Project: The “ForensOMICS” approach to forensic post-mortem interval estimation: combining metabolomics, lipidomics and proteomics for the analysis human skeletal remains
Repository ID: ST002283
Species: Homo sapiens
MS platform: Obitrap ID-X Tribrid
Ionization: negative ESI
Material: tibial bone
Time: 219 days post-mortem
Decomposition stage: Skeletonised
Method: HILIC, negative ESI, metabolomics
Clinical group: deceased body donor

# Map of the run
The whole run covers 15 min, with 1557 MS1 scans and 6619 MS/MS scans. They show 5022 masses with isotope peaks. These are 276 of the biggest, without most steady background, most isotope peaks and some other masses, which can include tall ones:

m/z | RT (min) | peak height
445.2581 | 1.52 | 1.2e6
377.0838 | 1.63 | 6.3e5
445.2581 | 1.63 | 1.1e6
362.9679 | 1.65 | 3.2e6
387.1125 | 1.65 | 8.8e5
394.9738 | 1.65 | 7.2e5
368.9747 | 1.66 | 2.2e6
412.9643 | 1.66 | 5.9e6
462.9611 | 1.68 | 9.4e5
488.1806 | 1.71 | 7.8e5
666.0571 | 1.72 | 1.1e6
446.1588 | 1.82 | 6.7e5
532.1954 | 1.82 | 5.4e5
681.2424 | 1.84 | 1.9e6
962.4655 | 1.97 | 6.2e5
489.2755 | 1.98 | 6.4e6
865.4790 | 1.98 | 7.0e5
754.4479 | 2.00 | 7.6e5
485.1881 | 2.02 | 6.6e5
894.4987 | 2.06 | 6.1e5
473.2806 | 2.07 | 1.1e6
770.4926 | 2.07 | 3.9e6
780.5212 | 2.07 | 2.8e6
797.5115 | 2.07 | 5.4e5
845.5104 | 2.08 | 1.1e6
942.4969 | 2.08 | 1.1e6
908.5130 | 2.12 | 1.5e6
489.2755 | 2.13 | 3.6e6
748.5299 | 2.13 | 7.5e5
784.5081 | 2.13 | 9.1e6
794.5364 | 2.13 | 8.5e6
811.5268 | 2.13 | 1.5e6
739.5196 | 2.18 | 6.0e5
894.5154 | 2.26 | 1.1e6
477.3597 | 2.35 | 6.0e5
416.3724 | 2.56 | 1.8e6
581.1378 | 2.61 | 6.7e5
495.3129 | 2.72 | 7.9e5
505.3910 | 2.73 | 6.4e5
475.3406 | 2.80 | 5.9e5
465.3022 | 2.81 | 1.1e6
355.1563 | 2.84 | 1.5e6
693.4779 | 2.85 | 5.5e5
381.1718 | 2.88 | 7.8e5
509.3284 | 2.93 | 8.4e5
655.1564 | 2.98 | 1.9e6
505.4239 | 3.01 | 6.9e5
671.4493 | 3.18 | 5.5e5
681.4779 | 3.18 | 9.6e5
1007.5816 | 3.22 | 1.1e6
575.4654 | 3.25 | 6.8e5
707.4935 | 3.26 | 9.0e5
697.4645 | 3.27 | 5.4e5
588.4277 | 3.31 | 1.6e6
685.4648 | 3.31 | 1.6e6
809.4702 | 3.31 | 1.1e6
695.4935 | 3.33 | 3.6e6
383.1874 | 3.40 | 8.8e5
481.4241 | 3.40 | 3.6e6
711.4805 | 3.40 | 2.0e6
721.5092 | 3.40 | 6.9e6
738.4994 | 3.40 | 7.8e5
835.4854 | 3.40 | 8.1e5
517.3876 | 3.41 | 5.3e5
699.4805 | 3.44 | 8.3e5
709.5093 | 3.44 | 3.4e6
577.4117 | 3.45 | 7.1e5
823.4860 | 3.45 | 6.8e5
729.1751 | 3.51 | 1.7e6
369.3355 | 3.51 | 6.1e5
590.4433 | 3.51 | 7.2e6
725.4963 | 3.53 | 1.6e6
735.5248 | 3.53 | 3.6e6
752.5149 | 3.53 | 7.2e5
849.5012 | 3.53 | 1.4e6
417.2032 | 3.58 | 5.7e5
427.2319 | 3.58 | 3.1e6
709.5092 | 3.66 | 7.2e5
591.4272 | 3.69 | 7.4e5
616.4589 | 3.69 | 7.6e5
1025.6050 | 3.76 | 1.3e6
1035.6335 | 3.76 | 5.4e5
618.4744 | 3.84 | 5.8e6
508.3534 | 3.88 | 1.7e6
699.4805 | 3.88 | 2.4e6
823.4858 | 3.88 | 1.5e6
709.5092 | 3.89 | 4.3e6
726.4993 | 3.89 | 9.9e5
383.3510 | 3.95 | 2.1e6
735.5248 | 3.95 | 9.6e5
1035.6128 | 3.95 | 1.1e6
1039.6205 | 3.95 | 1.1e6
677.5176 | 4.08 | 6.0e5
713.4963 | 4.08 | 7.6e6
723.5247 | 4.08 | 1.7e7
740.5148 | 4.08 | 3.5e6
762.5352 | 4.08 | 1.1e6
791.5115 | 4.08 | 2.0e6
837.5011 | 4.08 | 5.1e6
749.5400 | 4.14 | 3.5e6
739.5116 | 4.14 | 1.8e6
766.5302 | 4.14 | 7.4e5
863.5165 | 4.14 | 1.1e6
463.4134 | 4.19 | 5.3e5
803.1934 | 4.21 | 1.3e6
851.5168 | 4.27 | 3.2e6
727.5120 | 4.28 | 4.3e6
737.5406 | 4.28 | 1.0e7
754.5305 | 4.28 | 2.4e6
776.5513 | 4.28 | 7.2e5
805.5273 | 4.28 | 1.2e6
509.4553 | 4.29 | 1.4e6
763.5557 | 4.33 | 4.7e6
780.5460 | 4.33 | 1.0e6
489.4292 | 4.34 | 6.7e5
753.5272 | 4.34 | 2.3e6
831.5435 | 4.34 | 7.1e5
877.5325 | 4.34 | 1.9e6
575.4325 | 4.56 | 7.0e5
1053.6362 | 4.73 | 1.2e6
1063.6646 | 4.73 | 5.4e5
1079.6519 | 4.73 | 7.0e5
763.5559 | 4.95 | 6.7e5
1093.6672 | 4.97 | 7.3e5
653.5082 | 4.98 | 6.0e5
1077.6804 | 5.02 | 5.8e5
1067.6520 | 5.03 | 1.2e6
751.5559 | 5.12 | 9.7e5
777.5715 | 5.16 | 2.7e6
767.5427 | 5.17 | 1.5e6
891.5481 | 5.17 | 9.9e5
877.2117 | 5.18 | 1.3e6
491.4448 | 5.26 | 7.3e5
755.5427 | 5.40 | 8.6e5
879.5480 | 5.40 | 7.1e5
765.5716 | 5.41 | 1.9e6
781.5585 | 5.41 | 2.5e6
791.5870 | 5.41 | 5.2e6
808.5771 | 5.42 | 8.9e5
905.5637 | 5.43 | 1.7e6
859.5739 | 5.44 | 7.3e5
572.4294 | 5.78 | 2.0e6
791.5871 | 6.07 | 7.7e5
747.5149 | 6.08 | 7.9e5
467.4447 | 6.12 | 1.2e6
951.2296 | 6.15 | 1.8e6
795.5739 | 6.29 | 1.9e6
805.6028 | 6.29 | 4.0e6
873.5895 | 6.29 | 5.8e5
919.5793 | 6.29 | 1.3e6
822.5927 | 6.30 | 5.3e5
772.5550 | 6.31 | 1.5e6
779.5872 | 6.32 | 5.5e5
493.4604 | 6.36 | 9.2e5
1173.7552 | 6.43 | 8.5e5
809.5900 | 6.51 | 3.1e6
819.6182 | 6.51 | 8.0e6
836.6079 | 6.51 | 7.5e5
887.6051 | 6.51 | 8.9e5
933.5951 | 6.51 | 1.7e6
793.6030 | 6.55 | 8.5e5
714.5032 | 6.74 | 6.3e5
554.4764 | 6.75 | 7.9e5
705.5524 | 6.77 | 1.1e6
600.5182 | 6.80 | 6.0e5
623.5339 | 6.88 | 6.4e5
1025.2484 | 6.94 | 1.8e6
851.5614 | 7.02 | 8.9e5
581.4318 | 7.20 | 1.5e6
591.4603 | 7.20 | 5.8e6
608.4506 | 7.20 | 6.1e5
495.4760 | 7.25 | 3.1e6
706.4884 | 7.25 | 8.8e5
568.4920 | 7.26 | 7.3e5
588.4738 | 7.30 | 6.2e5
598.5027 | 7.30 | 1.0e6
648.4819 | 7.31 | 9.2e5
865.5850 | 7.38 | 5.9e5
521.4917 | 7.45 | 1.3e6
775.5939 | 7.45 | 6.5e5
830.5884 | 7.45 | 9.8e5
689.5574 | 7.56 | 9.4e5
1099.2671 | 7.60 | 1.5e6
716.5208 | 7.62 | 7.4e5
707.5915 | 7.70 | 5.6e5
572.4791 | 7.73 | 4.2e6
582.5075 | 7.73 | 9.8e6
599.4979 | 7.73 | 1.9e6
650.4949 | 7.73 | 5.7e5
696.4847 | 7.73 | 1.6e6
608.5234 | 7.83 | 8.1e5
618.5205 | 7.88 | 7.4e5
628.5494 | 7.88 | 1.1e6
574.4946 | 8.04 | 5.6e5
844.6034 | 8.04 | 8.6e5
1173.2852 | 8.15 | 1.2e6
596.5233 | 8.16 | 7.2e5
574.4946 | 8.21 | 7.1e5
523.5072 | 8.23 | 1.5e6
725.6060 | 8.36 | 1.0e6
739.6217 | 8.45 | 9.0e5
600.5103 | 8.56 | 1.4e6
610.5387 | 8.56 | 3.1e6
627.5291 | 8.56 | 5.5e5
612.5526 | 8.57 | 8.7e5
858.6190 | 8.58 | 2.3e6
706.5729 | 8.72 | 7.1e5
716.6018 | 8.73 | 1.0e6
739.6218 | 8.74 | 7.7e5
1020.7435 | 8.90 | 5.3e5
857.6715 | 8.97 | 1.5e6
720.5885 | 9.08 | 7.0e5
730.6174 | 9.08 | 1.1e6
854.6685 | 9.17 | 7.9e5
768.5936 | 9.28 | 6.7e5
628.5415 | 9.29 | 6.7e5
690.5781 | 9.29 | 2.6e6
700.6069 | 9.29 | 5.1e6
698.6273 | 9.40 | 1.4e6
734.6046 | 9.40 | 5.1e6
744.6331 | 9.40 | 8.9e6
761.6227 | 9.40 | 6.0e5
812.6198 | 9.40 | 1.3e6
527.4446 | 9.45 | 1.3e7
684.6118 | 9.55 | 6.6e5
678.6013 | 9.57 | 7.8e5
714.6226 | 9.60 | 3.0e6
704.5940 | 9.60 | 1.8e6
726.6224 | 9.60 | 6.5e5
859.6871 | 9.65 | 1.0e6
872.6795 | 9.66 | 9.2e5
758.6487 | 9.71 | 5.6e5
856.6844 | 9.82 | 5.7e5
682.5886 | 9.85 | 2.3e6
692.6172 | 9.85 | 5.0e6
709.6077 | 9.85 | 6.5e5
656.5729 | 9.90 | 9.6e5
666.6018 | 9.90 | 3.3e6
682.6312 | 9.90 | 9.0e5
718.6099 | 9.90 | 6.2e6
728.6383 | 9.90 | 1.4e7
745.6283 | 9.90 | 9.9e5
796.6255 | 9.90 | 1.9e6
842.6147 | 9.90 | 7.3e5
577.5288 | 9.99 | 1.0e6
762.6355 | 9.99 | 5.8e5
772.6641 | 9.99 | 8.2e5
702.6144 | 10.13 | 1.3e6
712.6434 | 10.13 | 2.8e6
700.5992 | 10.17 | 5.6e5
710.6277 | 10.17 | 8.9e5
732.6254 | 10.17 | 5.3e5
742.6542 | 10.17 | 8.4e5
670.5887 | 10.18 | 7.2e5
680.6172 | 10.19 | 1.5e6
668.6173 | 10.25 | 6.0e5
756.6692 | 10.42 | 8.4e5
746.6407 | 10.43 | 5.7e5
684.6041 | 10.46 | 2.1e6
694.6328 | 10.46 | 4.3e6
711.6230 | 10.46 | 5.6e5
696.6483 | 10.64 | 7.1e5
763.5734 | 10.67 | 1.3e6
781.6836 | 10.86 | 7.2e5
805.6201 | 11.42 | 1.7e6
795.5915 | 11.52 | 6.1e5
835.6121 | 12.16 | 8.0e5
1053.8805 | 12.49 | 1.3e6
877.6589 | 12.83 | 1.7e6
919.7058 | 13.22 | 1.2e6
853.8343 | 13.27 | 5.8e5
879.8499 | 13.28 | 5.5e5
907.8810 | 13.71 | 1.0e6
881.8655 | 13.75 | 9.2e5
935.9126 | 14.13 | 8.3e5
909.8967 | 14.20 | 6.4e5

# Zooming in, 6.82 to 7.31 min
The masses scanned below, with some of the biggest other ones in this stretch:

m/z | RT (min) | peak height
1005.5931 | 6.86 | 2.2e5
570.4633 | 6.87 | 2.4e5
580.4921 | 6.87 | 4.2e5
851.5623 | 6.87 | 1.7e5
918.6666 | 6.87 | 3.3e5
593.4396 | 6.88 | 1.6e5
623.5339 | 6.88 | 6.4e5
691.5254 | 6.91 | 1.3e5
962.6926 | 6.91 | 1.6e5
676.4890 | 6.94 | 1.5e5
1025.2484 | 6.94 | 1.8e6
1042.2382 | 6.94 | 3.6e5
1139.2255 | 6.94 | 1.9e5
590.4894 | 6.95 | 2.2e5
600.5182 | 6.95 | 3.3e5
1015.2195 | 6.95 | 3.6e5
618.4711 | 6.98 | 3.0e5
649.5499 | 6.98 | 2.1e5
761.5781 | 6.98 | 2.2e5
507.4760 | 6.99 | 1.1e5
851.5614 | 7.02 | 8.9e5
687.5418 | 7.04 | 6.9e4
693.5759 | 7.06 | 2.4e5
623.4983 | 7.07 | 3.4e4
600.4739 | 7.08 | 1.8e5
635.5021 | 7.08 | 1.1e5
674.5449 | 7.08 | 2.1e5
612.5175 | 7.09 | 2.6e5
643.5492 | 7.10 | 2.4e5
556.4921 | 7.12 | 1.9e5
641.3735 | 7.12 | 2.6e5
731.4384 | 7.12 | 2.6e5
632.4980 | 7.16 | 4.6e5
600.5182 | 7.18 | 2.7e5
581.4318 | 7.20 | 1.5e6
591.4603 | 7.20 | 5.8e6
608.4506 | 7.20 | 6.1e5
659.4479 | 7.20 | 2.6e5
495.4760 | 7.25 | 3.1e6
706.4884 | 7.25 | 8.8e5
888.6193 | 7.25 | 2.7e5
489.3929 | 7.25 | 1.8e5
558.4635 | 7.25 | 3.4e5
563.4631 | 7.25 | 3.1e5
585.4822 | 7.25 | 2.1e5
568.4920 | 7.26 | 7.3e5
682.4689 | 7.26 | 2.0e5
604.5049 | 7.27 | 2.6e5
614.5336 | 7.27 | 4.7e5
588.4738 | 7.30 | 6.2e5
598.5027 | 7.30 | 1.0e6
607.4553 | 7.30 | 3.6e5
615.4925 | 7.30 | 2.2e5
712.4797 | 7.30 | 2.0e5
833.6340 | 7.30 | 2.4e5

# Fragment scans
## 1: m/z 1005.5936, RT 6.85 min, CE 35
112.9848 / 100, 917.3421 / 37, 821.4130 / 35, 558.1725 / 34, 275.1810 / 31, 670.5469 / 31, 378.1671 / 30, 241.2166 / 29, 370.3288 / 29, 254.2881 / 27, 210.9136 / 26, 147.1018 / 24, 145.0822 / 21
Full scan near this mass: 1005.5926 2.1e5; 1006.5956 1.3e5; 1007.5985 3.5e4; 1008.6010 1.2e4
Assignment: Ion formula probably C49H90NaO19-. Another ion of the same compound would help confirm this.
Peak assignments: 112.9848: C2H2NaO4-; 147.1018: C7H15O3-; 241.2166: C15H29O2-; 275.1810: C21H23-; 821.4130: C37H66NaO18-

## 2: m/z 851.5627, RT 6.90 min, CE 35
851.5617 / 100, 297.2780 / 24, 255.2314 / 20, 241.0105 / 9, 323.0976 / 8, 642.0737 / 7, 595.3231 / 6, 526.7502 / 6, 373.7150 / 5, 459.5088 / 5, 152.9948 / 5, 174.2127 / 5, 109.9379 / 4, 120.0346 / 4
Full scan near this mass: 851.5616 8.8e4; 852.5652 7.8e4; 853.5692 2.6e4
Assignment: [M-H]- of PI 16:0_19:0, C44H85O13P (rule-based lipid annotation). The spectrum gives chain length, not branching or attachment site.
Peak assignments: 152.9948: C3H6O5P-; 241.0105: C6H10O8P-; 255.2314: C16H31O2-; 297.2780: C19H37O2-; 595.3231: C28H52O11P-; 851.5617: C44H84O13P- (precursor)

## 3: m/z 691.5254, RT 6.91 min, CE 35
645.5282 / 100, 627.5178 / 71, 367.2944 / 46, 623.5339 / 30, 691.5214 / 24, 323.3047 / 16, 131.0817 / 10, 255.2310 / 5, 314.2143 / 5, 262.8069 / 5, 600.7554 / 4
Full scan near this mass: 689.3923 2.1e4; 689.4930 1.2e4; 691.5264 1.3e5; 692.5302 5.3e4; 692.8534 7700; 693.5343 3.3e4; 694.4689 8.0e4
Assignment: Reads as inorganic or metal-containing ion.

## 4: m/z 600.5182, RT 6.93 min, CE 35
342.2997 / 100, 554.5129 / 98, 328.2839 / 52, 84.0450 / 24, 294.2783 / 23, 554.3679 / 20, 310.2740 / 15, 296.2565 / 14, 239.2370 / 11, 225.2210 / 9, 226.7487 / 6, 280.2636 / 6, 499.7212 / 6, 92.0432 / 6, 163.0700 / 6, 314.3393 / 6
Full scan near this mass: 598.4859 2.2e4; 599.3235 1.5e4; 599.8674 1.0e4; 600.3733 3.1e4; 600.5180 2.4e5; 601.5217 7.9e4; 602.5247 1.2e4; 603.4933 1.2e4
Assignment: Composition C35H70NO6-; not identified further. Class: Sphingolipids.
Peak assignments: 84.0450: C4H6NO-; 225.2210: C15H29O-; 239.2370: C16H31O-; 280.2636: C18H34NO-; 294.2783: C19H36NO-; 296.2565: C18H34NO2-; 310.2740: C19H36NO2-; 314.3393: C20H44NO-; 328.2839: C19H38NO3-; 342.2997: C20H40NO3-; 554.5129: C34H68NO4-

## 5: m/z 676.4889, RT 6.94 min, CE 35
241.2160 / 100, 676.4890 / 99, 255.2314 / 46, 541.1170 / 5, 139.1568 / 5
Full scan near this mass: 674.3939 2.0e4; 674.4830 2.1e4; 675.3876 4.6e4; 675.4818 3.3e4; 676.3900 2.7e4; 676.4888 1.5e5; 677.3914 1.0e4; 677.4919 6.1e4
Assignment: Probably PE 31:0, C36H72NO8P, as [M-H]-.
Peak assignments: 241.2160: C15H29O2-; 255.2314: C16H31O2-; 676.4890: C36H71NO8P- (precursor)

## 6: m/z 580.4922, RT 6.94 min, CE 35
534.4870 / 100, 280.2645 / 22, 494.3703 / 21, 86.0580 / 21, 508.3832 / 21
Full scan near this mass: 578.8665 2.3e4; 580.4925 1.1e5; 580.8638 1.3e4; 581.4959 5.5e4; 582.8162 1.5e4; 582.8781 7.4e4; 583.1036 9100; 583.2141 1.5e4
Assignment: Composition C35H66NO5-; not identified further.
Peak assignments: 280.2645: C18H34NO-; 534.4870: C34H64NO3-

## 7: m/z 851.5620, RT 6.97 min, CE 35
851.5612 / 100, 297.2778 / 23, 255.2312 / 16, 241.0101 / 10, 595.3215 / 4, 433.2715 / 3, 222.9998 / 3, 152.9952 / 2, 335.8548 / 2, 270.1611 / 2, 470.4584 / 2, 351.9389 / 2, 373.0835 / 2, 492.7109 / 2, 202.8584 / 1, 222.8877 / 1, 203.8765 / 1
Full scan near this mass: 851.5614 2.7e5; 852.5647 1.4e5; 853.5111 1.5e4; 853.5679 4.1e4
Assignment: phosphatidylinositol; PI 16:0_19:0; C44H85O13P; [M-H]-.
Peak assignments: 152.9952: C3H6O5P-; 222.9998: C6H8O7P-; 241.0101: C6H10O8P-; 255.2312: C16H31O2-; 297.2778: C19H37O2-; 595.3215: C28H52O11P-; 851.5612: C44H84O13P- (precursor)

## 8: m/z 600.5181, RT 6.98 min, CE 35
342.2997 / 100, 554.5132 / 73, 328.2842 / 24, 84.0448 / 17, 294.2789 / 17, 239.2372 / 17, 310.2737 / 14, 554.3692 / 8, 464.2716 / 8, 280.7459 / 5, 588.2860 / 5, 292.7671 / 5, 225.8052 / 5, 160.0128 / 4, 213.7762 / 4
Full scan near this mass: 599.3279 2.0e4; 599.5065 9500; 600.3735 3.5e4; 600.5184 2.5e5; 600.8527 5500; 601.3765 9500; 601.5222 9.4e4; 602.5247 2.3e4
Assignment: Composition C35H70NO6-; not identified further. Class: Sphingolipids.
Peak assignments: 84.0448: C4H6NO-; 239.2372: C16H31O-; 294.2789: C19H36NO-; 310.2737: C19H36NO2-; 328.2842: C19H38NO3-; 342.2997: C20H40NO3-; 554.5132: C34H68NO4-

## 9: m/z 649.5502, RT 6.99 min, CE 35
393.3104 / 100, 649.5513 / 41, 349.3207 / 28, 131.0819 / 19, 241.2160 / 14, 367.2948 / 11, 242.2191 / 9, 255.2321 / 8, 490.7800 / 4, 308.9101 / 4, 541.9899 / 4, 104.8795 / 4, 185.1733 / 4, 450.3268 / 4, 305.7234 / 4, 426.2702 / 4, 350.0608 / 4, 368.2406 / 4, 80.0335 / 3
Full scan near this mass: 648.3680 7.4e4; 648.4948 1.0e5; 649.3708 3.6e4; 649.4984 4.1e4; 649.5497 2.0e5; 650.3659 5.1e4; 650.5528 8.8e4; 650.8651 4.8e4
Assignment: Tentatively CCCCCCCCC=CC(CCCCCCC(=O)NC(CCCN)C(=O)O)OC(=O)CCCCCCCCCCCCCCC or a related isomer (C39H74N2O5, [M-H]-). Class: Carboxylic acids and derivatives.
Peak assignments: 131.0819: C5H11N2O2-; 241.2160: C15H29O2-; 255.2321: C16H31O2-; 349.3207: C22H41N2O-; 367.2948: C21H39N2O3-; 393.3104: C23H41N2O3-; 649.5513: C39H73N2O5- (precursor)

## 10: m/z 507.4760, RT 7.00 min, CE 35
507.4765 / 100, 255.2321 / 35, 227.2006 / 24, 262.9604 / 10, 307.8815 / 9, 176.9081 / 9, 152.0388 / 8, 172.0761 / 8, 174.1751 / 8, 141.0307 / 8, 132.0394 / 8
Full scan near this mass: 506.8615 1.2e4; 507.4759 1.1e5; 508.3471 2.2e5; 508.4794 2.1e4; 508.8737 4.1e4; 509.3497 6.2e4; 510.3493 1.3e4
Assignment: Ranked ion formulas (unconfirmed): C33H63O3- 0.22. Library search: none.

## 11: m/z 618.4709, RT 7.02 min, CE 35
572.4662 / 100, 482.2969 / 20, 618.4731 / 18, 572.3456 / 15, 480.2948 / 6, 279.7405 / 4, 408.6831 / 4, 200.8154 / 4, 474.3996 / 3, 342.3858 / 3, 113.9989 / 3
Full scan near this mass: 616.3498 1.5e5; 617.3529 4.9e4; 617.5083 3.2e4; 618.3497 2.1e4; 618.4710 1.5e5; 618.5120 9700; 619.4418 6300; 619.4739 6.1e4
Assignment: Composition C37H64NO6-; not identified further.
Peak assignments: 572.4662: C36H62NO4-; 618.4731: C37H64NO6- (precursor)

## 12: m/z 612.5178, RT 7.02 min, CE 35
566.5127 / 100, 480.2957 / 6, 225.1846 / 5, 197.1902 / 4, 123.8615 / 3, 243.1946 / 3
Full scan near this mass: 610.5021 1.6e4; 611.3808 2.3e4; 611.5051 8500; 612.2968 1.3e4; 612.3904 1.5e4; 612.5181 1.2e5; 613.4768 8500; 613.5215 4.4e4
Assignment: Composition C36H70NO6-; not identified further.
Peak assignments: 225.1846: C14H25O2-; 566.5127: C35H68NO4-

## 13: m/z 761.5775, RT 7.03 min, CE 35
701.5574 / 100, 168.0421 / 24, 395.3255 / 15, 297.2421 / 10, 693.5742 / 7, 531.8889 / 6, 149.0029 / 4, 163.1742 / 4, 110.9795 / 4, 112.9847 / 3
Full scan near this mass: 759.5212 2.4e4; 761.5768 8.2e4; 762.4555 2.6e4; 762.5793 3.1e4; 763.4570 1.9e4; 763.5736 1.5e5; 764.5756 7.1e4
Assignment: [M+HCOO]- of SM 35:1;O2, C40H81N2O6P (rule-based lipid annotation).
Peak assignments: 168.0421: C4H11NO4P-; 297.2421: C18H33O3-; 701.5574: C39H78N2O6P-

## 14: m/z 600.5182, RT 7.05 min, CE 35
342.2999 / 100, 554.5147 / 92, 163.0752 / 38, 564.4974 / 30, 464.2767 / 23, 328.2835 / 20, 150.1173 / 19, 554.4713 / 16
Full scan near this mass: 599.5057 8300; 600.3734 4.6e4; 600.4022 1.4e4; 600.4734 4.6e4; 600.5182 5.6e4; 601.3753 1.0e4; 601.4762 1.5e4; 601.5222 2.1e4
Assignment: Composition C35H70NO6-; not identified further.
Peak assignments: 163.0752: C10H11O2-; 328.2835: C19H38NO3-; 342.2999: C20H40NO3-; 554.5147: C34H68NO4-; 564.4974: C35H66NO4-

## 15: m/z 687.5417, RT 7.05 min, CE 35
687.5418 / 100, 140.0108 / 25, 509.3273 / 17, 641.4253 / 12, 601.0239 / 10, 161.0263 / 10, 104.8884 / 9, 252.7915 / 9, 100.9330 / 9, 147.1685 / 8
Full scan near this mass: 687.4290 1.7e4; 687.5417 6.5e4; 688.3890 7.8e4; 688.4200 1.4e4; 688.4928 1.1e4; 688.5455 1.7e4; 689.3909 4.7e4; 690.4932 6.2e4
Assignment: Tentatively the lipid PE-Cer 36:1;O2 (C38H77N2O6P, [M-H]-).

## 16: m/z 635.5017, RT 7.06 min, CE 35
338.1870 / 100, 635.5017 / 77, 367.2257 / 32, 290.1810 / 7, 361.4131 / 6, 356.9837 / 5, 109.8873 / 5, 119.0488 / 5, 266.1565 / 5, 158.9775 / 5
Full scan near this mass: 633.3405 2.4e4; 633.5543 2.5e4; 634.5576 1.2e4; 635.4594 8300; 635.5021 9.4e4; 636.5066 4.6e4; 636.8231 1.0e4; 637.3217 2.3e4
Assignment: Ranked ion formulas (unconfirmed): C37H67N2O6- 0.11. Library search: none.

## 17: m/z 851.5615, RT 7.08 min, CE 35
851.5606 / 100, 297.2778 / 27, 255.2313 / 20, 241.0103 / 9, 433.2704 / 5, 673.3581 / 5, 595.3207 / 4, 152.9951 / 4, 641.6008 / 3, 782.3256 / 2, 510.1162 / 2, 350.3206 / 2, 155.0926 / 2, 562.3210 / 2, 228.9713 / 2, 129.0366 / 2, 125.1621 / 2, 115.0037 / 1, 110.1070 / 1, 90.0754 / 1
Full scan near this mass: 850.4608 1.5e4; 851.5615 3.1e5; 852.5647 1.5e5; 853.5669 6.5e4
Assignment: Fragments are those of a phosphatidylinositol. Mass fits PI 16:0_19:0, C44H85O13P, as [M-H]-.
Peak assignments: 115.0037: C4H3O4-; 152.9951: C3H6O5P-; 241.0103: C6H10O8P-; 255.2313: C16H31O2-; 297.2778: C19H37O2-; 595.3207: C28H52O11P-; 851.5606: C44H84O13P- (precursor)

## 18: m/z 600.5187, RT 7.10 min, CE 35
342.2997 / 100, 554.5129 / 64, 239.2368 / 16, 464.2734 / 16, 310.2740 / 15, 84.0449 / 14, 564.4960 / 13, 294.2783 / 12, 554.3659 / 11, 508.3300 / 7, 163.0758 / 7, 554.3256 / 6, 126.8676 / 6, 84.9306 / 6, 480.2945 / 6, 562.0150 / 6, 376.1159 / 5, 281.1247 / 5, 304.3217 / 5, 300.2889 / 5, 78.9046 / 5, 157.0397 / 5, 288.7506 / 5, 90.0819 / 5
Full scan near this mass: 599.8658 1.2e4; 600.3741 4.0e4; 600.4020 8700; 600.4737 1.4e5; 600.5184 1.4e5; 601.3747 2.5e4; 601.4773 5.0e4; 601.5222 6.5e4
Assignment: Composition C35H70NO6-; not identified further. Class: Sphingolipids.
Peak assignments: 84.0449: C4H6NO-; 163.0758: C10H11O2-; 239.2368: C16H31O-; 294.2783: C19H36NO-; 300.2889: C18H38NO2-; 310.2740: C19H36NO2-; 342.2997: C20H40NO3-; 554.5129: C34H68NO4-; 564.4960: C35H66NO4-

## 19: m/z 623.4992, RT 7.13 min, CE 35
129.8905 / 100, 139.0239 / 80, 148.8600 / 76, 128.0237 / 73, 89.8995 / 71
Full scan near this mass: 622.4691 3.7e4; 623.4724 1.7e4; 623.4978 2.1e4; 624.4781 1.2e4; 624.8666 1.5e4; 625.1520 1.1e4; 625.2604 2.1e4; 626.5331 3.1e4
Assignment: Reads as inorganic or metal-containing ion.

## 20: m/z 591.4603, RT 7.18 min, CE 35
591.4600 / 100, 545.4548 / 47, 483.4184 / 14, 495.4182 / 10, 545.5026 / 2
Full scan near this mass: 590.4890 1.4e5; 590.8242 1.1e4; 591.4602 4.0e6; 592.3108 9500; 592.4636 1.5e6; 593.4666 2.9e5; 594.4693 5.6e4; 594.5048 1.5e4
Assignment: Composition C36H63O6-; not identified further.
Peak assignments: 483.4184: C33H55O2-; 495.4182: C34H55O2-; 545.4548: C35H61O4-; 591.4600: C36H63O6- (precursor)

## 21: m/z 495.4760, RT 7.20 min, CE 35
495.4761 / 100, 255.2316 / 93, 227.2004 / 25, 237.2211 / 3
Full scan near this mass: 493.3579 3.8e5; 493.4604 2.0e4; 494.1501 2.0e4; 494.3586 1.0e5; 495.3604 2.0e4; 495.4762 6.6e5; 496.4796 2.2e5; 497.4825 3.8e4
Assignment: Ion C32H63O3-, likely [M-H]- of C32H64O3; structure open.
Peak assignments: 227.2004: C14H27O2-; 255.2316: C16H31O2-; 495.4761: C32H63O3- (precursor)
Structure candidates for C32H64O3 [M-H]-, most likely first: 12-hydroxyoctadecyl tetradecanoate, CCCCCCCCCCCCCC(=O)OCCCCCCCCCCCC(O)CCCCCC: 0.06; 7-hydroxyoctadecyl tetradecanoate, CCCCCCCCCCCCCC(=O)OCCCCCCC(O)CCCCCCCCCCC: 0.04; none of these: 0.90

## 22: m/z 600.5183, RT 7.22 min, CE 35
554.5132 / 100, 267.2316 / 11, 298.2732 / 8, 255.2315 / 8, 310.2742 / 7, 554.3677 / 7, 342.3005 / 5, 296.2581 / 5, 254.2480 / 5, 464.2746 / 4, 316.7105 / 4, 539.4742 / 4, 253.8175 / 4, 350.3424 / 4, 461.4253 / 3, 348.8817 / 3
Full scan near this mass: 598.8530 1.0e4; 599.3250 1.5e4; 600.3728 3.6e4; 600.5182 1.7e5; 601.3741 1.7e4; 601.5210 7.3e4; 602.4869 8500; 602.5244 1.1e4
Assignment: Composition C35H70NO6-; not identified further.
Peak assignments: 254.2480: C16H32NO-; 255.2315: C16H31O2-; 267.2316: C17H31O2-; 296.2581: C18H34NO2-; 298.2732: C18H36NO2-; 310.2742: C19H36NO2-; 342.3005: C20H40NO3-; 554.5132: C34H68NO4-

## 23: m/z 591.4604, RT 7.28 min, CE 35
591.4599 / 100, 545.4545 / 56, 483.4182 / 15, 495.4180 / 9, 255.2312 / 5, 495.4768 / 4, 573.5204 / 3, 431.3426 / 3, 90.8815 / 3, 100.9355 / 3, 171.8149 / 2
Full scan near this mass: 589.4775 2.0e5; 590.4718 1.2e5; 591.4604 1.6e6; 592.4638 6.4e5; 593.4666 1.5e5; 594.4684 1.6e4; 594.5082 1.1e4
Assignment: Composition C36H63O6-; not identified further.
Peak assignments: 255.2312: C16H31O2-; 483.4182: C33H55O2-; 495.4180: C34H55O2-; 545.4545: C35H61O4-; 591.4599: C36H63O6- (precursor)

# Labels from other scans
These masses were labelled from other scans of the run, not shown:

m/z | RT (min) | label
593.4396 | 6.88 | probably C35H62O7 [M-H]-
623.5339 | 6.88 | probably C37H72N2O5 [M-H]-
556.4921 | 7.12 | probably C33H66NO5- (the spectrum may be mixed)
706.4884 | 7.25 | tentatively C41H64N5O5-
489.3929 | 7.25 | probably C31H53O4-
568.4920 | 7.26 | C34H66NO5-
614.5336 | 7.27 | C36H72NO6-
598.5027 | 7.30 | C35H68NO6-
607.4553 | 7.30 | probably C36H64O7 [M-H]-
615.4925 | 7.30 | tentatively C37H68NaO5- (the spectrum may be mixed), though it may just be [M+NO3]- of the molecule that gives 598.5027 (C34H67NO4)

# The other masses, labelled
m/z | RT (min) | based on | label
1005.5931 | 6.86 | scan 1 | tentatively C49H90NaO19-
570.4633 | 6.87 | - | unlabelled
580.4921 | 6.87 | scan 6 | C35H66NO5-
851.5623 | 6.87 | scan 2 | PI 16:0_19:0, C44H85O13P [M-H]-
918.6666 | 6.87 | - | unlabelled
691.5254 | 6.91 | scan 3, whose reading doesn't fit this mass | unlabelled
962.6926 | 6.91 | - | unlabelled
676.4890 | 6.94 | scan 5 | likely PE 31:0, C36H72NO8P [M-H]-
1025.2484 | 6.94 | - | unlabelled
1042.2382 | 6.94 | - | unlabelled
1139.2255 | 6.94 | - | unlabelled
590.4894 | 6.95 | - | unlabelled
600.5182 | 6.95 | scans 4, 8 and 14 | C35H70NO6-
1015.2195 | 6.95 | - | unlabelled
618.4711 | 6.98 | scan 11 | C37H64NO6-
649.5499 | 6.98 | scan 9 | tentatively CCCCCCCCC=CC(CCCCCCC(=O)NC(CCCN)C(=O)O)OC(=O)CCCCCCCCCCCCCCC or an isomer, C39H74N2O5 [M-H]-
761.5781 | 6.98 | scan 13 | SM 35:1;O2, C40H81N2O6P [M+HCOO]-
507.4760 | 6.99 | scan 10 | unlabelled
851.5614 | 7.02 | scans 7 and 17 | PI 16:0_19:0, C44H85O13P [M-H]-
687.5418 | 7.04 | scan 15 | tentatively PE-Cer 36:1;O2, C38H77N2O6P [M-H]-
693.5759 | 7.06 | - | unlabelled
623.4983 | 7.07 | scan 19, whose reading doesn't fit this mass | unlabelled
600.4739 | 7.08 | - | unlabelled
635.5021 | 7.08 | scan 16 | unlabelled
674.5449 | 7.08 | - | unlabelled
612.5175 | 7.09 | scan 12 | C36H70NO6-
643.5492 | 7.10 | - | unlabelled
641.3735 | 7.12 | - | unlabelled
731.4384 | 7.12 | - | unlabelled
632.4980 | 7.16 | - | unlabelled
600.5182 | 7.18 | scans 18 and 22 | C35H70NO6-
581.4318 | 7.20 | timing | probably [M+Cl]- of the molecule that gives 591.4603 (C35H62O4)
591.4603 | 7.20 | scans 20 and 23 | C36H63O6-, which with 581.4318, 608.4506 and 659.4479 fits [M+HCOO]- of C35H62O4
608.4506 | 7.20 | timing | probably [M+NO3]- of the molecule that gives 591.4603 (C35H62O4)
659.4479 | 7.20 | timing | probably [M+HCOO+HCOONa]- of the molecule that gives 591.4603 (C35H62O4)
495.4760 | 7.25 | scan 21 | probably C32H64O3 [M-H]-
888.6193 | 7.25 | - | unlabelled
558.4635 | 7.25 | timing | probably [M+Cl]- of the molecule that gives 568.4920 (C33H65NO3)
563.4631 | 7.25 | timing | probably [M-H+HCOONa]- of the molecule that gives 495.4760 (C32H64O3)
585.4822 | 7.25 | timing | probably [M+NO3]- of the molecule that gives 568.4920 (C33H65NO3)
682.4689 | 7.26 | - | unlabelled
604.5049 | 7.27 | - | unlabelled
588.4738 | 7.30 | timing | probably [M+Cl]- of the molecule that gives 598.5027 (C34H67NO4)
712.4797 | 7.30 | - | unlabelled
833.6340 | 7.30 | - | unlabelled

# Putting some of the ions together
- At 7.20 min, 4 masses probably come from one molecule, C35H62O4: 591.4603 [M+HCOO]-, 581.4318 [M+Cl]-, 608.4506 [M+NO3]- and 659.4479 [M+HCOO+HCOONa]-.
- At 7.25 min, 2 masses probably come from one molecule, C32H64O3: 495.4760 [M-H]- and 563.4631 [M-H+HCOONa]-.
- At 7.26 min, 3 masses probably come from one molecule, C33H65NO3: 568.4920 [M+HCOO]-, 558.4635 [M+Cl]- and 585.4822 [M+NO3]-.
- At 7.30 min, 2 masses probably come from one molecule, C34H67NO4: 598.5027 [M+HCOO]- and 588.4738 [M+Cl]-.